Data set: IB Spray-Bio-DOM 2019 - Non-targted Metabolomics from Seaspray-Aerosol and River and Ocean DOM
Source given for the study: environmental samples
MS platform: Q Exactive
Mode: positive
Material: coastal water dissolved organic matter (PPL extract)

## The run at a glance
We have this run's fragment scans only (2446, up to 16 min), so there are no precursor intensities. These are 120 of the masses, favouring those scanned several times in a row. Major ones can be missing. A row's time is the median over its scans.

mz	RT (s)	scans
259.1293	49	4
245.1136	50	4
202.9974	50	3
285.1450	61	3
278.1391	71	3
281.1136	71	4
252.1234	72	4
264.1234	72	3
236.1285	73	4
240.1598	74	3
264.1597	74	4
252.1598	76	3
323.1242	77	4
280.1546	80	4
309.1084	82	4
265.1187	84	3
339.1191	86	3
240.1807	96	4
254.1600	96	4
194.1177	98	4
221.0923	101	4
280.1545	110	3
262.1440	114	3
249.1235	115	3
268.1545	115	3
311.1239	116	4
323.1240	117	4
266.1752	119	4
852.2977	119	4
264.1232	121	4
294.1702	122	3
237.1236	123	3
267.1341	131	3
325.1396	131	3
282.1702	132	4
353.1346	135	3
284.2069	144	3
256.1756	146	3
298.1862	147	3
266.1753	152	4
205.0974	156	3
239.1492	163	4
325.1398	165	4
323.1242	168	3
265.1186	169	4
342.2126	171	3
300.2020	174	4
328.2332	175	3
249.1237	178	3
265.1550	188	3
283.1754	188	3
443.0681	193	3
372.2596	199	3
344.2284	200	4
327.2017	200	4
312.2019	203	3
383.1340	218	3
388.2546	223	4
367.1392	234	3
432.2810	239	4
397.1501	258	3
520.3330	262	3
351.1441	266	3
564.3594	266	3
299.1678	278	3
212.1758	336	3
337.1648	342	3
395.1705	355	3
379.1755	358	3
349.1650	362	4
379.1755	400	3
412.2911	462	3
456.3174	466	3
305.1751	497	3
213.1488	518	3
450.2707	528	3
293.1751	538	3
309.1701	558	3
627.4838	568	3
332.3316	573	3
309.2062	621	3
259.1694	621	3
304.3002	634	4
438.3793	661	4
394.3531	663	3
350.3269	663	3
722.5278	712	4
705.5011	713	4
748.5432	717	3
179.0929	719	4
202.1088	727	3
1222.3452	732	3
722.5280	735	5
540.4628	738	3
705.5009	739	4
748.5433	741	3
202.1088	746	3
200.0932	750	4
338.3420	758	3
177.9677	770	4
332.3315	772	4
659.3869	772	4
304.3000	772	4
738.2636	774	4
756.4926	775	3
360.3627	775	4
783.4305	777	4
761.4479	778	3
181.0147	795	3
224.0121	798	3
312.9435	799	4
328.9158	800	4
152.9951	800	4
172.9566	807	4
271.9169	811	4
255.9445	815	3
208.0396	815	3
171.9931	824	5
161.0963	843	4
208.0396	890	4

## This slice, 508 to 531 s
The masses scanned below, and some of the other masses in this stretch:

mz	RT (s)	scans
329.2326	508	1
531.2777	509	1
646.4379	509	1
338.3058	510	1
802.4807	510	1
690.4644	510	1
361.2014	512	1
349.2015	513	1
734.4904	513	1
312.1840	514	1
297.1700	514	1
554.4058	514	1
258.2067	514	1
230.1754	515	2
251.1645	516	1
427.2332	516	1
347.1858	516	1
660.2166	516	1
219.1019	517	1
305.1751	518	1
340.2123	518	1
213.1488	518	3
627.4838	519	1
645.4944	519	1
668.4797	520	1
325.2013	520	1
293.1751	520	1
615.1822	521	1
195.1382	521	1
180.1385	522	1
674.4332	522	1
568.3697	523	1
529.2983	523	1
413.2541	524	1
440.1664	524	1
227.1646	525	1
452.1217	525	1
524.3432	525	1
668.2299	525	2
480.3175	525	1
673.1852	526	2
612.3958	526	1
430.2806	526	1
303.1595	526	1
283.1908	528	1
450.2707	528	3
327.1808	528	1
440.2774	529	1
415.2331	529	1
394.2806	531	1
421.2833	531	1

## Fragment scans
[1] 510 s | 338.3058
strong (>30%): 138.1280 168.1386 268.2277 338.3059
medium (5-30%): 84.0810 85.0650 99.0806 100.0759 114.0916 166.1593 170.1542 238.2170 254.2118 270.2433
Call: Ion formula C21H40NO2+; adduct and structure open.
Assigned peaks:
- 84.0810 C5H10N+
- 85.0650 C5H9O+
- 99.0806 C6H11O+
- 100.0759 C5H10NO+
- 114.0916 C6H12NO+
- 138.1280 C9H16N+
- 166.1593 C11H20N+
- 168.1386 C10H18NO+
- 170.1542 C10H20NO+
- 238.2170 C15H28NO+
- 254.2118 C15H28NO2+ loss of C6H12
- 268.2277 C16H30NO2+ loss of C5H10
- 270.2433 C16H32NO2+ loss of C5H8
- 338.3059 C21H40NO2+ (precursor)

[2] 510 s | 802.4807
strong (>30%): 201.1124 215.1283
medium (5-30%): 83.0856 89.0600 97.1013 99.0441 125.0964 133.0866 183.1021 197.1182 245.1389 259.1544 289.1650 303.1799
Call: C37H72NO17+; most likely C37H68O17 as [M+NH4]+. No structure assigned.
Assigned peaks:
- 83.0856 C6H11+
- 89.0600 C4H9O2+
- 97.1013 C7H13+
- 99.0441 C5H7O2+
- 125.0964 C8H13O+
- 133.0866 C6H13O3+
- 183.1021 C10H15O3+
- 197.1182 C11H17O3+
- 201.1124 C10H17O4+
- 215.1283 C11H19O4+
- 245.1389 C12H21O5+
- 259.1544 C13H23O5+
- 289.1650 C14H25O6+
- 303.1799 C15H27O6+
Structure candidates for C37H68O17 [M+NH4]+, most likely first:
- O=C(O)CCCCCCCC(=O)OCCOCCOCCOCCOCCOCCOCCOCCOCCOCCOC(=O)CCCCCCC(=O)O (in silico) 0.20
- not listed 0.80

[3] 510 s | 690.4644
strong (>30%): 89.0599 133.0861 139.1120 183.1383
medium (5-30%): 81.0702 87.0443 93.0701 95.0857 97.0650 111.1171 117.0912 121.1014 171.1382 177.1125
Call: C32H68NO14+; most likely C32H64O14 as [M+NH4]+. No structure assigned.
Assigned peaks:
- 81.0702 C6H9+
- 87.0443 C4H7O2+
- 89.0599 C4H9O2+
- 93.0701 C7H9+
- 95.0857 C7H11+
- 97.0650 C6H9O+
- 111.1171 C8H15+
- 117.0912 C6H13O2+
- 121.1014 C9H13+
- 133.0861 C6H13O3+
- 139.1120 C9H15O+
- 171.1382 C10H19O2+
- 177.1125 C8H17O4+
- 183.1383 C11H19O2+

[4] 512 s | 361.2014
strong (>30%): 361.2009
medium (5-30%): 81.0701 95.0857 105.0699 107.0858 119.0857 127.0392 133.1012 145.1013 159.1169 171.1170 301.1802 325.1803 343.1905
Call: Ion formula C21H29O5+; adduct and structure open.
Assigned peaks:
- 81.0701 C6H9+
- 95.0857 C7H11+
- 105.0699 C8H9+
- 107.0858 C8H11+
- 119.0857 C9H11+
- 127.0392 C6H7O3+
- 133.1012 C10H13+
- 145.1013 C11H13+
- 159.1169 C12H15+
- 171.1170 C13H15+
- 301.1802 C19H25O3+ loss of C2H4O2
- 325.1803 C21H25O3+ loss of 2 H2O
- 343.1905 C21H27O4+ loss of H2O
- 361.2009 C21H29O5+ (precursor)

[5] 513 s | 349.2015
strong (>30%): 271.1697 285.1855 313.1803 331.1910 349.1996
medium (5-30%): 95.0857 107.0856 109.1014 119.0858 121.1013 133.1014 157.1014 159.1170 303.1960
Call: C20H29O5+; most likely C20H28O5 as [M+H]+. No structure assigned.
Assigned peaks:
- 95.0857 C7H11+
- 107.0856 C8H11+
- 109.1014 C8H13+
- 119.0858 C9H11+
- 121.1013 C9H13+
- 133.1014 C10H13+
- 157.1014 C12H13+
- 159.1170 C12H15+
- 271.1697 C18H23O2+ loss of C2H6O3
- 285.1855 C19H25O2+ loss of CH2O2 + H2O
- 303.1960 C19H27O3+ loss of CH2O2
- 313.1803 C20H25O3+ loss of 2 H2O
- 331.1910 C20H27O4+ loss of H2O
- 349.1996 C20H29O5+ (precursor)

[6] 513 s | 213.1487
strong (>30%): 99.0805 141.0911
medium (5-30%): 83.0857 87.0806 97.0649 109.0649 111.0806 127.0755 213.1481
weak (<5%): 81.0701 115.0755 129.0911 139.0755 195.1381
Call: Ion formula C12H21O3+; adduct and structure open.
Assigned peaks:
- 83.0857 C6H11+
- 87.0806 C5H11O+
- 97.0649 C6H9O+
- 99.0805 C6H11O+
- 109.0649 C7H9O+
- 111.0806 C7H11O+
- 127.0755 C7H11O2+ loss of C5H10O
- 129.0911 C7H13O2+ loss of C5H8O
- 141.0911 C8H13O2+ loss of C4H8O
- 213.1481 C12H21O3+ (precursor)

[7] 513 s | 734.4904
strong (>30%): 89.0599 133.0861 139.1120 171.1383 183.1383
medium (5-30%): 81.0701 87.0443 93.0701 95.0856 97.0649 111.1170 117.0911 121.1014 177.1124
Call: C34H72NO15+; most likely C34H68O15 as [M+NH4]+. No structure assigned. Class: Fatty Acyls.
Assigned peaks:
- 81.0701 C6H9+
- 87.0443 C4H7O2+
- 89.0599 C4H9O2+
- 93.0701 C7H9+
- 95.0856 C7H11+
- 97.0649 C6H9O+
- 111.1170 C8H15+
- 117.0911 C6H13O2+
- 121.1014 C9H13+
- 133.0861 C6H13O3+
- 139.1120 C9H15O+
- 171.1383 C10H19O2+
- 177.1124 C8H17O4+
- 183.1383 C11H19O2+

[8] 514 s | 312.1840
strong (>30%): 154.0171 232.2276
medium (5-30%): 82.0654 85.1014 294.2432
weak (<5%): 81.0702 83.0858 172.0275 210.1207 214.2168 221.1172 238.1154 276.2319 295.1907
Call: Candidate ion formulas, none certain: C13H30NO5S+, score 0.84. If C13H30NO5S+: fragment formulas: 232.2276 C13H30NO2+, 154.0171 C3H8NO4S+, 85.1014 C6H13+, 82.0654 C5H8N+. Mass differences fit SO3 to 232.2276.

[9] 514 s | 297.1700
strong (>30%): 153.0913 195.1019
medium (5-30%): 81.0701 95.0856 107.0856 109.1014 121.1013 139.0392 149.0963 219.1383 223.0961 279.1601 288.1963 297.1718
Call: Ion formula C16H25O5+; adduct and structure open.
Assigned peaks:
- 81.0701 C6H9+
- 95.0856 C7H11+
- 107.0856 C8H11+
- 109.1014 C8H13+
- 121.1013 C9H13+
- 139.0392 C7H7O3+
- 149.0963 C10H13O+
- 153.0913 C9H13O2+
- 195.1019 C11H15O3+
- 219.1383 C14H19O2+ loss of C2H6O3
- 223.0961 C12H15O4+ loss of C4H10O
- 279.1601 C16H23O4+ loss of H2O
- 297.1718 C16H25O5+ (precursor)

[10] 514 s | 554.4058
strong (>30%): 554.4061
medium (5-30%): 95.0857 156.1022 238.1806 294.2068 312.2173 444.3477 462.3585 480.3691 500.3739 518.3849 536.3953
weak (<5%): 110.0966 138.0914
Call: Ion formula C31H56NO7+; adduct and structure open.
Assigned peaks:
- 95.0857 C7H11+
- 110.0966 C7H12N+
- 138.0914 C8H12NO+
- 156.1022 C8H14NO2+
- 238.1806 C14H24NO2+
- 294.2068 C17H28NO3+
- 312.2173 C17H30NO4+
- 444.3477 C28H46NO3+
- 462.3585 C28H48NO4+ loss of C3H8O3
- 480.3691 C28H50NO5+ loss of C3H6O2
- 500.3739 C31H50NO4+ loss of 3 H2O
- 518.3849 C31H52NO5+ loss of 2 H2O
- 536.3953 C31H54NO6+ loss of H2O
- 554.4061 C31H56NO7+ (precursor)

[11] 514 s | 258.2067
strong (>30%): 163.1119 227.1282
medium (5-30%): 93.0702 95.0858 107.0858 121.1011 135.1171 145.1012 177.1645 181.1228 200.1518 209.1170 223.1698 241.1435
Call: C14H28NO3+; most likely C14H24O3 as [M+NH4]+. No structure assigned.

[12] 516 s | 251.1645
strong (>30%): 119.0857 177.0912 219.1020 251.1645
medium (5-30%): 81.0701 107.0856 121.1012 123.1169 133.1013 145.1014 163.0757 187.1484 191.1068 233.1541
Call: C15H23O3+; most likely C15H22O3 as [M+H]+. No structure assigned.
Assigned peaks:
- 81.0701 C6H9+
- 107.0856 C8H11+
- 119.0857 C9H11+
- 121.1012 C9H13+
- 123.1169 C9H15+
- 133.1013 C10H13+
- 145.1014 C11H13+
- 163.0757 C10H11O2+ loss of C5H12O
- 177.0912 C11H13O2+ loss of C4H10O
- 187.1484 C14H19+ loss of CH2O2 + H2O
- 191.1068 C12H15O2+ loss of C3H8O
- 233.1541 C15H21O2+ loss of H2O
- 251.1645 C15H23O3+ (precursor)

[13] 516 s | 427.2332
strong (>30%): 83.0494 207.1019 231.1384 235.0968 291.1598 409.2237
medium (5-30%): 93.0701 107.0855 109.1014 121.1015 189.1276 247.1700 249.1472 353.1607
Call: Ion formula C22H35O8+; adduct and structure open.
Assigned peaks:
- 83.0494 C5H7O+
- 93.0701 C7H9+
- 107.0855 C8H11+
- 109.1014 C8H13+
- 121.1015 C9H13+
- 189.1276 C13H17O+
- 207.1019 C12H15O3+
- 231.1384 C15H19O2+
- 235.0968 C13H15O4+
- 247.1700 C16H23O2+
- 291.1598 C17H23O4+
- 353.1607 C18H25O7+ loss of C4H10O
- 409.2237 C22H33O7+ loss of H2O

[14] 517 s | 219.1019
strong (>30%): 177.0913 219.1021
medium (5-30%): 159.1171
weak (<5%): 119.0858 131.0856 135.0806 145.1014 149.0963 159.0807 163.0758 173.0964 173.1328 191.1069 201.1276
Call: Ion formula C13H15O3+; adduct and structure open.
Assigned peaks:
- 119.0858 C9H11+
- 131.0856 C10H11+ loss of C3H4O3
- 135.0806 C9H11O+ loss of C4H4O2
- 145.1014 C11H13+ loss of C2H2O3
- 149.0963 C10H13O+ loss of C3H2O2
- 159.0807 C11H11O+ loss of C2H4O2
- 163.0758 C10H11O2+ loss of C3H4O
- 173.0964 C12H13O+ loss of CH2O2
- 177.0913 C11H13O2+ loss of C2H2O
- 191.1069 C12H15O2+ loss of CO
- 219.1021 C13H15O3+ (precursor)

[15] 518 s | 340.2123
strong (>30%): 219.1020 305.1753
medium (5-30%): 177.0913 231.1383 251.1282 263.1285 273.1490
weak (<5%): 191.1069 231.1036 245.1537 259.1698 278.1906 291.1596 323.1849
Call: Ion formula probably C18H30NO5+.
Assigned peaks:
- 177.0913 C11H13O2+
- 191.1069 C12H15O2+
- 231.1383 C15H19O2+
- 251.1282 C14H19O4+ loss of C4H11NO
- 263.1285 C15H19O4+
- 273.1490 C17H21O3+
- 305.1753 C18H25O4+ loss of H2O + NH3
- 323.1849 C18H27O5+ loss of NH3

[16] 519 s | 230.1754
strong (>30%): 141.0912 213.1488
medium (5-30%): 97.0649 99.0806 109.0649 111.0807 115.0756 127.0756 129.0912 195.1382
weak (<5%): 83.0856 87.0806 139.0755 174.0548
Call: C12H24NO3+; most likely C12H20O3 as [M+NH4]+. No structure assigned.
Assigned peaks:
- 83.0856 C6H11+
- 87.0806 C5H11O+
- 97.0649 C6H9O+
- 99.0806 C6H11O+
- 109.0649 C7H9O+
- 111.0807 C7H11O+
- 115.0756 C6H11O2+
- 127.0756 C7H11O2+
- 129.0912 C7H13O2+
- 141.0912 C8H13O2+ loss of C4H11NO
- 195.1382 C12H19O2+ loss of H2O + NH3
- 213.1488 C12H21O3+ loss of NH3

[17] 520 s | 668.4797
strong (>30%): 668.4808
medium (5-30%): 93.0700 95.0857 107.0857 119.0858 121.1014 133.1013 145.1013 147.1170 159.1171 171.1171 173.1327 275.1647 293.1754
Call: Candidate ion formulas, none certain: C41H67NO4P+, score 0.18. Small ions: 173.1327 C13H17+, 171.1171 C13H15+, 159.1171 C12H15+, 147.1170 C11H15+, 145.1013 C11H13+, 133.1013 C10H13+, 121.1014 C9H13+, 119.0858 C9H11+, 107.0857 C8H11+, 95.0857 C7H11+, 93.0700 C7H9+.

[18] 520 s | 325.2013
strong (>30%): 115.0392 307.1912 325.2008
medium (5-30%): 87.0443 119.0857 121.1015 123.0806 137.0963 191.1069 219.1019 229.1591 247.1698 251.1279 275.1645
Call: Ion formula C18H29O5+; adduct and structure open.
Assigned peaks:
- 87.0443 C4H7O2+
- 115.0392 C5H7O3+
- 119.0857 C9H11+
- 121.1015 C9H13+
- 123.0806 C8H11O+
- 137.0963 C9H13O+
- 191.1069 C12H15O2+
- 229.1591 C16H21O+
- 247.1698 C16H23O2+ loss of C2H6O3
- 251.1279 C14H19O4+ loss of C4H10O
- 275.1645 C17H23O3+
- 307.1912 C18H27O4+ loss of H2O
- 325.2008 C18H29O5+ (precursor)

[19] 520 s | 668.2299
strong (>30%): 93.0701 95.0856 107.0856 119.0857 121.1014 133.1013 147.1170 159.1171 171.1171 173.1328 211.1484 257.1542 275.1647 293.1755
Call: Candidate ion formulas, none certain: C29H38N3O15+, score 0.50. Small ions: 173.1328 C13H17+, 171.1171 C13H15+, 159.1171 C12H15+, 147.1170 C11H15+, 133.1013 C10H13+, 121.1014 C9H13+, 119.0857 C9H11+, 107.0856 C8H11+, 95.0856 C7H11+, 93.0701 C7H9+.

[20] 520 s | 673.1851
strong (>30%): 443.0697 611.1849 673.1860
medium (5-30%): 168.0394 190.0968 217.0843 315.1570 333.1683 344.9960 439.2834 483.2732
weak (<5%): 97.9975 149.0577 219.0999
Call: No confident match or formula.

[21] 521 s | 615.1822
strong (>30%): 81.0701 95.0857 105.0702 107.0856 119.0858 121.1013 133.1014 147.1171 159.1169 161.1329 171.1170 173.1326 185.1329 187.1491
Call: Small ions: 173.1326 C13H17+, 171.1170 C13H15+, 161.1329 C12H17+, 159.1169 C12H15+, 147.1171 C11H15+, 133.1014 C10H13+, 121.1013 C9H13+, 119.0858 C9H11+, 107.0856 C8H11+, 105.0702 C8H9+, 95.0857 C7H11+, 81.0701 C6H9+.

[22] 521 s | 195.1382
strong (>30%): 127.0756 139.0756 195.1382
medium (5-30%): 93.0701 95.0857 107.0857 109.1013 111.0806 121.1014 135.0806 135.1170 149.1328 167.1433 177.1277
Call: Ion formula C12H19O2+; adduct and structure open.
Assigned peaks:
- 93.0701 C7H9+
- 95.0857 C7H11+
- 107.0857 C8H11+ loss of C4H8O2
- 109.1013 C8H13+ loss of C4H6O2
- 111.0806 C7H11O+ loss of C5H8O
- 121.1014 C9H13+ loss of C3H6O2
- 127.0756 C7H11O2+ loss of C5H8
- 135.0806 C9H11O+ loss of C3H8O
- 135.1170 C10H15+ loss of C2H4O2
- 139.0756 C8H11O2+ loss of C4H8
- 149.1328 C11H17+ loss of CH2O2
- 167.1433 C11H19O+ loss of CO
- 177.1277 C12H17O+ loss of H2O
- 195.1382 C12H19O2+ (precursor)

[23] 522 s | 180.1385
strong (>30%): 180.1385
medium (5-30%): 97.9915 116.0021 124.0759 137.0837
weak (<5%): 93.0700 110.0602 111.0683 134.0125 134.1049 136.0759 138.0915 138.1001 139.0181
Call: Ion formula C11H18NO+; adduct and structure open.
Assigned peaks:
- 93.0700 C7H9+ loss of C4H9NO
- 110.0602 C6H8NO+ loss of C5H10
- 124.0759 C7H10NO+ loss of C4H8
- 136.0759 C8H10NO+ loss of C3H8
- 137.0837 C8H11NO+•
- 138.0915 C8H12NO+ loss of C3H6
- 180.1385 C11H18NO+ (precursor)

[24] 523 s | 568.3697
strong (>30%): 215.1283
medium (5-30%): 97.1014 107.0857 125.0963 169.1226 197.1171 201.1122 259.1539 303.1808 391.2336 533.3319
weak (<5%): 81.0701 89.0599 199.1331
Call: C27H54NO11+; most likely C27H50O11 as [M+NH4]+. No structure assigned.
Assigned peaks:
- 81.0701 C6H9+
- 89.0599 C4H9O2+
- 97.1014 C7H13+
- 107.0857 C8H11+
- 125.0963 C8H13O+
- 169.1226 C10H17O2+
- 197.1171 C11H17O3+
- 199.1331 C11H19O3+
- 201.1122 C10H17O4+
- 215.1283 C11H19O4+
- 259.1539 C13H23O5+
- 303.1808 C15H27O6+
- 391.2336 C19H35O8+
- 533.3319 C27H49O10+ loss of H2O + NH3

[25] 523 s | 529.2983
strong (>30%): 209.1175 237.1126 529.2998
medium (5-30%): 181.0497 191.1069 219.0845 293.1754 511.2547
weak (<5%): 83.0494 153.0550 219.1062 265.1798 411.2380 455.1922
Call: C25H46NaO10+; most likely C25H46O10 as [M+Na]+. No structure assigned. This ion alone may not settle the call.
Assigned peaks:
- 83.0494 C5H7O+
- 153.0550 C8H9O3+
- 181.0497 C9H9O4+
- 191.1069 C12H15O2+
- 209.1175 C12H17O3+
- 219.0845 C7H16NaO6+
- 237.1126 C13H17O4+
- 265.1798 C16H25O3+
- 411.2380 C22H35O7+
- 529.2998 C25H46NaO10+ (precursor)

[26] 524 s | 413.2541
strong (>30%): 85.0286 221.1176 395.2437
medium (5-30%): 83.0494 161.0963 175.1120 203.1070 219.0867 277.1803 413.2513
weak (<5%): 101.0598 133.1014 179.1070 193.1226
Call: C22H37O7+; most likely C22H36O7 as [M+H]+. No structure assigned.
Assigned peaks:
- 83.0494 C5H7O+
- 85.0286 C4H5O2+
- 161.0963 C11H13O+
- 175.1120 C12H15O+
- 203.1070 C13H15O2+
- 219.0867 C9H15O6+
- 221.1176 C13H17O3+
- 277.1803 C17H25O3+
- 395.2437 C22H35O6+ loss of H2O
- 413.2513 C22H37O7+ (precursor)

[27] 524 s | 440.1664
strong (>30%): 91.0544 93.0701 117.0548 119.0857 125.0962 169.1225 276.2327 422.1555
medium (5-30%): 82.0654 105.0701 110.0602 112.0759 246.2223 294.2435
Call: [M+H]+ of C22H30ClNO4S; best candidate, uncertain: Cc1cc(Cl)ccc1S(=O)(=O)NCC1C2CCC(CC2)C1C=CCCCC(=O)O.
Assigned peaks:
- 82.0654 C5H8N+
- 91.0544 C7H7+
- 93.0701 C7H9+
- 105.0701 C8H9+
- 110.0602 C6H8NO+
- 112.0759 C6H10NO+
- 117.0548 C5H9O3+
- 119.0857 C9H11+
- 125.0962 C8H13O+
- 169.1225 C10H17O2+
- 246.2223 C17H28N+
- 276.2327 C18H30NO+
- 422.1555 C22H29ClNO3S+ loss of H2O
Structure candidates for C22H30ClNO4S [M+H]+, most likely first:
- Cc1cc(Cl)ccc1S(=O)(=O)NCC1C2CCC(CC2)C1C=CCCCC(=O)O 0.51
- not listed 0.49

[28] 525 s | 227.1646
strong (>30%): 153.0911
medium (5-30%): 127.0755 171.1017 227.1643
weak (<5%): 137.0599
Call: C13H23O3+; most likely C13H22O3 as [M+H]+. No structure assigned.
Assigned peaks:
- 127.0755 C7H11O2+
- 153.0911 C9H13O2+ loss of C4H10O
- 171.1017 C9H15O3+ loss of C4H8
- 227.1643 C13H23O3+ (precursor)

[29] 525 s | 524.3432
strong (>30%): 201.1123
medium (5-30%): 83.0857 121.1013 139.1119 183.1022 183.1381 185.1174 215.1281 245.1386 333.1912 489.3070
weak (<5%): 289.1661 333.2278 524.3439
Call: Appears at about the same time as scan 25, and together they fit one molecule, C25H46O10, as [M+Na]+ there and [M+NH4]+ here. That would make the ion C25H50NO10+.
Assigned peaks:
- 83.0857 C6H11+
- 121.1013 C9H13+
- 139.1119 C9H15O+
- 183.1022 C10H15O3+
- 183.1381 C11H19O2+
- 185.1174 C10H17O3+
- 201.1123 C10H17O4+
- 215.1281 C11H19O4+
- 245.1386 C12H21O5+
- 333.1912 C16H29O7+
- 333.2278 C17H33O6+
- 489.3070 C25H45O9+ loss of H2O + NH3
- 524.3439 C25H50NO10+ (precursor)

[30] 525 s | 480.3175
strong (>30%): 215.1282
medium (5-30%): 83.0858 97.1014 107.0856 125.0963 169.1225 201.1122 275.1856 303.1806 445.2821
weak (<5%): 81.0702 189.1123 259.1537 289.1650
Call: C23H46NO9+; most likely C23H42O9 as [M+NH4]+. No structure assigned.
Assigned peaks:
- 83.0858 C6H11+
- 97.1014 C7H13+
- 107.0856 C8H11+
- 125.0963 C8H13O+
- 169.1225 C10H17O2+
- 189.1123 C9H17O4+
- 201.1122 C10H17O4+
- 215.1282 C11H19O4+
- 275.1856 C14H27O5+
- 289.1650 C14H25O6+
- 303.1806 C15H27O6+

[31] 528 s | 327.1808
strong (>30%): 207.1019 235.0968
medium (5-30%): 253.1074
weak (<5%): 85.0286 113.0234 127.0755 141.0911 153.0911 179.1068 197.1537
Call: C17H27O6+; most likely C17H26O6 as [M+H]+. No structure assigned.
Assigned peaks:
- 197.1537 C12H21O2+
- 207.1019 C12H15O3+
- 253.1074 C13H17O5+ loss of C4H10O

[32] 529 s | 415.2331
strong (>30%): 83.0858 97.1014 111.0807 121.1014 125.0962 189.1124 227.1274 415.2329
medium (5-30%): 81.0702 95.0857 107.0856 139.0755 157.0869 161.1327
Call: Ion formula probably C21H35O8+.
Assigned peaks:
- 81.0702 C6H9+
- 83.0858 C6H11+
- 95.0857 C7H11+
- 97.1014 C7H13+
- 107.0856 C8H11+
- 111.0807 C7H11O+
- 121.1014 C9H13+
- 125.0962 C8H13O+
- 139.0755 C8H11O2+
- 157.0869 C8H13O3+
- 161.1327 C12H17+
- 189.1124 C9H17O4+
- 227.1274 C12H19O4+
- 415.2329 C21H35O8+ (precursor)

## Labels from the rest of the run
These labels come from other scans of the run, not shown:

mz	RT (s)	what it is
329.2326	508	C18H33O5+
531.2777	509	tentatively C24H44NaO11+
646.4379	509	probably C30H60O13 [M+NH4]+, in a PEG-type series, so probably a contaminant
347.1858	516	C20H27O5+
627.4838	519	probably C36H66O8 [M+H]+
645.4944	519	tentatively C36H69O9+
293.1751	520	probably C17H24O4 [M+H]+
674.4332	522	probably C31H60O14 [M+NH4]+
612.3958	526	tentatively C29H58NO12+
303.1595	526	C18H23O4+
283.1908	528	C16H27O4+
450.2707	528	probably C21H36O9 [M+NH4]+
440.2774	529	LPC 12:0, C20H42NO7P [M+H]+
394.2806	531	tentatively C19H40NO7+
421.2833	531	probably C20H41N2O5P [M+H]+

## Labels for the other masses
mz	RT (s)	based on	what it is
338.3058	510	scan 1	C21H40NO2+
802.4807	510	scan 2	probably C37H68O17 [M+NH4]+
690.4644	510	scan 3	probably C32H64O14 [M+NH4]+, in a PEG-type series, so probably a contaminant
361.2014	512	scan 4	C21H29O5+
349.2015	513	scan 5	probably C20H28O5 [M+H]+
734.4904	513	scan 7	probably C34H68O15 [M+NH4]+, in a PEG-type series, so probably a contaminant
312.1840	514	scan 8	unknown
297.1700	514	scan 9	C16H25O5+
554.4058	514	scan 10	C31H56NO7+
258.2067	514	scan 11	probably C14H24O3 [M+NH4]+
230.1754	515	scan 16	probably C12H20O3 [M+NH4]+
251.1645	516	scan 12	probably C15H22O3 [M+H]+
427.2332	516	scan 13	C22H35O8+
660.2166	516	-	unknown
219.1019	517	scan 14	C13H15O3+
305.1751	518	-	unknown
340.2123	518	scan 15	tentatively C18H30NO5+
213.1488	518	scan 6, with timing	probably [M+H]+ of the molecule that gives 230.1754 (C12H20O3)
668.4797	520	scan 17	unknown
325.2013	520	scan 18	C18H29O5+
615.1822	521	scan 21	unknown
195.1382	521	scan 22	C12H19O2+
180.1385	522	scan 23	C11H18NO+
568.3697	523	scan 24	probably C27H50O11 [M+NH4]+
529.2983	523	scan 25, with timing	probably [M+Na]+ of the molecule that gives 524.3432 (C25H46O10)
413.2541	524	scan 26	probably C22H36O7 [M+H]+
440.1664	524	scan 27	tentatively Cc1cc(Cl)ccc1S(=O)(=O)NCC1C2CCC(CC2)C1C=CCCCC(=O)O, C22H30ClNO4S [M+H]+
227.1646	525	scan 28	probably C13H22O3 [M+H]+
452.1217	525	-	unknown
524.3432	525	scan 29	probably C25H46O10 [M+NH4]+
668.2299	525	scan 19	unknown
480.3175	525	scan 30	probably C23H42O9 [M+NH4]+
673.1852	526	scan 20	unknown
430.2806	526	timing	probably [M+NH4]+ of the molecule that gives 413.2541 (C22H36O7)
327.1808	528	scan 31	probably C17H26O6 [M+H]+
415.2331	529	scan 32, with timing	probably [M+H-H2O]+ of the molecule that gives 450.2707 (C21H36O9)

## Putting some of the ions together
- At 515 s, 2 masses probably come from one molecule, C12H20O3: 230.1754 [M+NH4]+ and 213.1488 [M+H]+.
- At 524 s, 2 masses probably come from one molecule, C22H36O7: 413.2541 [M+H]+ and 430.2806 [M+NH4]+.
- At 525 s, 2 masses probably come from one molecule, C25H46O10: 524.3432 [M+NH4]+ and 529.2983 [M+Na]+.
- At 528 s, 2 masses probably come from one molecule, C21H36O9: 450.2707 [M+NH4]+ and 415.2331 [M+H-H2O]+.